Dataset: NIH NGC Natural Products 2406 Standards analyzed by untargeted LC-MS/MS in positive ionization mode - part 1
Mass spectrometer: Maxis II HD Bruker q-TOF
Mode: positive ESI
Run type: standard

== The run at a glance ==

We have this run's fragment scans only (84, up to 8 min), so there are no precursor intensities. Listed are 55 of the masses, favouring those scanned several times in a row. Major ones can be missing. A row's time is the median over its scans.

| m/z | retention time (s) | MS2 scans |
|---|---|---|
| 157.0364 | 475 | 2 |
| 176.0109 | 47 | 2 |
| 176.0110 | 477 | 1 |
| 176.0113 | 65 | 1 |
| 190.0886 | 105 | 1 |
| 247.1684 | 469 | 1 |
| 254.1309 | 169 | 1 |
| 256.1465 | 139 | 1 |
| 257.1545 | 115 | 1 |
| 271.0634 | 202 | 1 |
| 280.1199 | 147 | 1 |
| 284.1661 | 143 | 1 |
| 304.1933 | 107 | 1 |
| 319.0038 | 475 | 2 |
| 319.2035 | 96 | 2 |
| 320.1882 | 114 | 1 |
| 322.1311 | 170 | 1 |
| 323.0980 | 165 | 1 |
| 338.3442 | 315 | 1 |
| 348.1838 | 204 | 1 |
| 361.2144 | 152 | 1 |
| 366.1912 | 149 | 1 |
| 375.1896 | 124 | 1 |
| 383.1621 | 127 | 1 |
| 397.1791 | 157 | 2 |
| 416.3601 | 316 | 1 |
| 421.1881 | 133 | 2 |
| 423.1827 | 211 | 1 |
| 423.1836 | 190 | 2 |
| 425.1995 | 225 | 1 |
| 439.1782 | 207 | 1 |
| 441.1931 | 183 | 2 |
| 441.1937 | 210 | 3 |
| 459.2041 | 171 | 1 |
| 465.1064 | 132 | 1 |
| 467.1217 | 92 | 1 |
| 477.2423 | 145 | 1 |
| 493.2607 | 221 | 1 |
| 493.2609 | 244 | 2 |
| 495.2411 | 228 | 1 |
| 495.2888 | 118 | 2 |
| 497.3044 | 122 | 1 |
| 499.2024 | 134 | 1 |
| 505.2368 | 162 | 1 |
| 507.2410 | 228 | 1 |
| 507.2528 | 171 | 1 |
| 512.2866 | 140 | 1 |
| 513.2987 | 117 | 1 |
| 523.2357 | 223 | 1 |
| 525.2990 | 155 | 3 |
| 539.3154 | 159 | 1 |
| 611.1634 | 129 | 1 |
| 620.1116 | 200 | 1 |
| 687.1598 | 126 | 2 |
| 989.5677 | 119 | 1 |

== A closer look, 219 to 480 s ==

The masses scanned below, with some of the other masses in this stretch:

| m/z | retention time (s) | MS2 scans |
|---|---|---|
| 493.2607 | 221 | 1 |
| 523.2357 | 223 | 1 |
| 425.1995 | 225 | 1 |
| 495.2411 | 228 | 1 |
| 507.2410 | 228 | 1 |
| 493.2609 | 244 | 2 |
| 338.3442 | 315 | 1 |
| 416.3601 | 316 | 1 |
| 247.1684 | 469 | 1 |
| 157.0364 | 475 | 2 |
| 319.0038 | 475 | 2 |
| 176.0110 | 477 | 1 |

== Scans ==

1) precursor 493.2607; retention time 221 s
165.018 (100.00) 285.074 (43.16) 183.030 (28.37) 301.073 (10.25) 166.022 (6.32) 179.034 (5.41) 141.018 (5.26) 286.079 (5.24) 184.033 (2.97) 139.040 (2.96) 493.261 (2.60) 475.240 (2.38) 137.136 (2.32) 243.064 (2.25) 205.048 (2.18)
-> Best ion formula, uncertain: C30H37O6+. Confidence 0.67. Likely class: Flavonoids.
Fragment ions: 141.018 = C6H5O4+ | 165.018 = C8H5O4+ | 179.034 = C9H7O4+ | 183.030 = C8H7O5+ | 285.074 = C16H13O5+ | 301.073 = C16H13O6+ (loss of C14H24) | 493.261 = C30H37O6+ (precursor)
Candidates for C30H36O6 [M+H]+, with the chance of each: 6-Farnesyl-3',4',5,7-tetrahydroxyflavanone, CC(C)=CCCC(C)=CCCC(C)=CCc1c(O)cc2c(c1O)C(=O)CC(c1ccc(O)c(O)c1)O2: 0.39 | CC(C)=CCCC(C)=CCCC(C)=CCc1c(O)cc2c(c1O)OC(c1cc(O)cc(O)c1)CC2=O: 0.04 | CC(C)=CCCC(C)=CCCC(C)=CCc1c(O)cc2c(c1O)OC(c1ccc(O)c(O)c1)CC2=O: 0.04 | not listed: 0.53

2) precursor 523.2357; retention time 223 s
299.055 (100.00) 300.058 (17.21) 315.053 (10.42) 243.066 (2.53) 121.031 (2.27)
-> Composition C30H35O8+; not identified further. Confidence 0.92.
Fragment ions: 299.055 = C16H11O6+ | 315.053 = C16H11O7+

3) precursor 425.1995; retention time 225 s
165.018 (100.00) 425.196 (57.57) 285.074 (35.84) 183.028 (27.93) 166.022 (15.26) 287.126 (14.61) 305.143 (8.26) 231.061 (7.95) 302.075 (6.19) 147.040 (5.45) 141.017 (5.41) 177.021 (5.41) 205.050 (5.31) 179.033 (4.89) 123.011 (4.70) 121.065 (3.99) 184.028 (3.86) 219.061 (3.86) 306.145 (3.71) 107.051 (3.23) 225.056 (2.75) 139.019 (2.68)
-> Ion C25H29O6+, likely [M+H]+ of C25H28O6; structure open. Confidence 0.76. Likely class: Flavonoids.
Fragment ions: 141.017 = C6H5O4+ | 165.018 = C8H5O4+ | 179.033 = C9H7O4+ | 183.028 = C8H7O5+ | 205.050 = C11H9O4+ | 285.074 = C16H13O5+ (loss of C9H16O) | 287.126 = C17H19O4+ (loss of C8H10O2) | 425.196 = C25H29O6+ (precursor)
Candidates for C25H28O6 [M+H]+, with the chance of each: C=C(C)C(O)CCC(C)=CCc1c(O)cc(O)c2c1OC(c1ccc(O)cc1)CC2=O: 0.19 | CC(=CCc1c(O)cc(O)c2c1OC(c1ccc(O)cc1)CC2=O)CC=CC(C)(C)O (in silico): 0.04 | not listed: 0.77

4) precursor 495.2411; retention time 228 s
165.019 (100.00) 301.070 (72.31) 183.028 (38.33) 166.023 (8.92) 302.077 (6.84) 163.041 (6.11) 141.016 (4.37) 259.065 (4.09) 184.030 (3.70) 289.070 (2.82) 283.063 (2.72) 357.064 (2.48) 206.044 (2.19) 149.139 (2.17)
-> Best ion formula, uncertain: C29H35O7+. Confidence 0.77.
Fragment ions: 163.041 = C9H7O3+ | 165.019 = C8H5O4+ | 183.028 = C8H7O5+ | 301.070 = C16H13O6+ (loss of C13H22O)

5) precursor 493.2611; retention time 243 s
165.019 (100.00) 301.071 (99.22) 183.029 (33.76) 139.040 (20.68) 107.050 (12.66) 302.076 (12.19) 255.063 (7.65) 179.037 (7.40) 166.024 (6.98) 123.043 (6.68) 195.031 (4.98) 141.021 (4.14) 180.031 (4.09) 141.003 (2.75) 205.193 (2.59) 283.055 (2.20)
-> [M+H]+ of C30H36O6; a weak lead is 6-Farnesyl-3',4',5,7-tetrahydroxyflavanone, CC(C)=CCCC(C)=CCCC(C)=CCc1c(O)cc2c(c1O)C(=O)CC(c1ccc(O)c(O)c1)O2 or something close to it. Confidence 0.52.
Fragment ions: 107.050 = C7H7O+ | 123.043 = C7H7O2+ | 139.040 = C7H7O3+ | 165.019 = C8H5O4+ | 183.029 = C8H7O5+ | 255.063 = C15H11O4+ | 301.071 = C16H13O6+ (loss of C14H24)
Candidates for C30H36O6 [M+H]+, with the chance of each: 6-Farnesyl-3',4',5,7-tetrahydroxyflavanone, CC(C)=CCCC(C)=CCCC(C)=CCc1c(O)cc2c(c1O)C(=O)CC(c1ccc(O)c(O)c1)O2: 0.27 | CC(C)=CCCC(C)=CCCC(C)=CCc1c(O)cc2c(c1O)C(=O)CC(c1cc(O)cc(O)c1)O2: 0.03 | not listed: 0.70

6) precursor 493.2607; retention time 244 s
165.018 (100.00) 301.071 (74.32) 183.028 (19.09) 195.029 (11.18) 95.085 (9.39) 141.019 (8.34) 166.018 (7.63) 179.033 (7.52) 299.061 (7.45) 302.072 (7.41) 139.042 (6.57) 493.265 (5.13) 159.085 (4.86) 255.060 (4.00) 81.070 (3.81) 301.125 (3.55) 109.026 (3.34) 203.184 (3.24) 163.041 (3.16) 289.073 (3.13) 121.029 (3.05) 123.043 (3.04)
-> [M+H]+ of C30H36O6; a weak lead is 6-Farnesyl-3',4',5,7-tetrahydroxyflavanone, CC(C)=CCCC(C)=CCCC(C)=CCc1c(O)cc2c(c1O)C(=O)CC(c1ccc(O)c(O)c1)O2 or something close to it. Confidence 0.52.
Fragment ions: 95.085 = C7H11+ | 141.019 = C6H5O4+ | 165.018 = C8H5O4+ | 179.033 = C9H7O4+ | 183.028 = C8H7O5+ | 195.029 = C9H7O5+ | 301.071 = C16H13O6+ (loss of C14H24)
Candidates for C30H36O6 [M+H]+, with the chance of each: 6-Farnesyl-3',4',5,7-tetrahydroxyflavanone, CC(C)=CCCC(C)=CCCC(C)=CCc1c(O)cc2c(c1O)C(=O)CC(c1ccc(O)c(O)c1)O2: 0.27 | CC(C)=CCCC(C)=CCCC(C)=CCc1c(O)cc2c(c1O)C(=O)CC(c1cc(O)cc(O)c1)O2: 0.03 | not listed: 0.70

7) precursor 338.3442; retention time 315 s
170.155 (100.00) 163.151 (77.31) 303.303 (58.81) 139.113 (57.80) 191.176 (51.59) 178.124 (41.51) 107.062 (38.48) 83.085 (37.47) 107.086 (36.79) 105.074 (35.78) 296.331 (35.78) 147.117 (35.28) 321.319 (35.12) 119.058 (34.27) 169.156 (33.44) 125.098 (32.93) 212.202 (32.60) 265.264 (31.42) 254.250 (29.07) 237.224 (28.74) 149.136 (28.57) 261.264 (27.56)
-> Composition C22H44NO+; not identified further. This scan alone may not settle the call.

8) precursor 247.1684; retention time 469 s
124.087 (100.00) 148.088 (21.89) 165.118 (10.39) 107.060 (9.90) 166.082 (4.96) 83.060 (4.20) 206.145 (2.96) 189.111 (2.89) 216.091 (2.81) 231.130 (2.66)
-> Best ion formula, uncertain: C12H19N6+. Confidence 0.74.
Fragment ions: 83.060 = C4H7N2+ (loss of C8H12N4) | 107.060 = C6H7N2+ (loss of C6H12N4) | 124.087 = C6H10N3+ (loss of C6H9N3) | 148.088 = C8H10N3+ (loss of C4H9N3)

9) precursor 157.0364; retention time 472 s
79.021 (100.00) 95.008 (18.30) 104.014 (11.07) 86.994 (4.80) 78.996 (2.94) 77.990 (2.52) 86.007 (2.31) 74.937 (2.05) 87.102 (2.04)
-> Composition C4H13O2S2+; not identified further. Confidence 0.97.
Fragment ions: 79.021 = C2H7OS+ (loss of C2H6OS)

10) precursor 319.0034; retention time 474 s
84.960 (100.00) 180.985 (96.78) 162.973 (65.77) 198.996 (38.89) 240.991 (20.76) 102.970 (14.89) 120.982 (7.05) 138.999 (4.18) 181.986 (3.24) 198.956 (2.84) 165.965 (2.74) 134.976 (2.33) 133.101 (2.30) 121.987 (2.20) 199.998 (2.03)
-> Reads as inorganic or metal-containing ion. Confidence 0.80.

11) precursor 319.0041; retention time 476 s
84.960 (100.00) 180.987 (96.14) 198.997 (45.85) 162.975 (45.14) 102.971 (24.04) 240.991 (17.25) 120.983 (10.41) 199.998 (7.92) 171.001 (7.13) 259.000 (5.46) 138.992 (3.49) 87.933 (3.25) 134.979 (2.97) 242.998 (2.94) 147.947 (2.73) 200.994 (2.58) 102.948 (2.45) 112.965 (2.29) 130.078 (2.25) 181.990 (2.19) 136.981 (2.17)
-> Reads as inorganic or metal-containing ion. Confidence 0.80.

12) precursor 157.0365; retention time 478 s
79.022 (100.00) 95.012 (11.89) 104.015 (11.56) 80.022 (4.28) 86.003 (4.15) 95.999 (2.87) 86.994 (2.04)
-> Best ion formula, uncertain: C4H13O2S2+. This scan alone may not settle the call. Confidence 0.78.
Fragment ions: 79.022 = C2H7OS+ (loss of C2H6OS)

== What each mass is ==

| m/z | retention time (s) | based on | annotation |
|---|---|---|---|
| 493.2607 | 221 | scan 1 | tentatively C30H37O6+ |
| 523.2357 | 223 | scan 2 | C30H35O8+ |
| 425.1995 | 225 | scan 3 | probably C25H28O6 [M+H]+ |
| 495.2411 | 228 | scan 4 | tentatively C29H35O7+ |
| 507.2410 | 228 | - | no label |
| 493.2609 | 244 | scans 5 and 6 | tentatively 6-Farnesyl-3',4',5,7-tetrahydroxyflavanone or an isomer, C30H36O6 [M+H]+ |
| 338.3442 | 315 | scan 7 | probably C22H44NO+ |
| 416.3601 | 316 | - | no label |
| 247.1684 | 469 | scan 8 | tentatively C12H19N6+ |
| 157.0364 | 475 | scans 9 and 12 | C4H13O2S2+ |
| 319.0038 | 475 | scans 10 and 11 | probably an inorganic or metal-containing ion |
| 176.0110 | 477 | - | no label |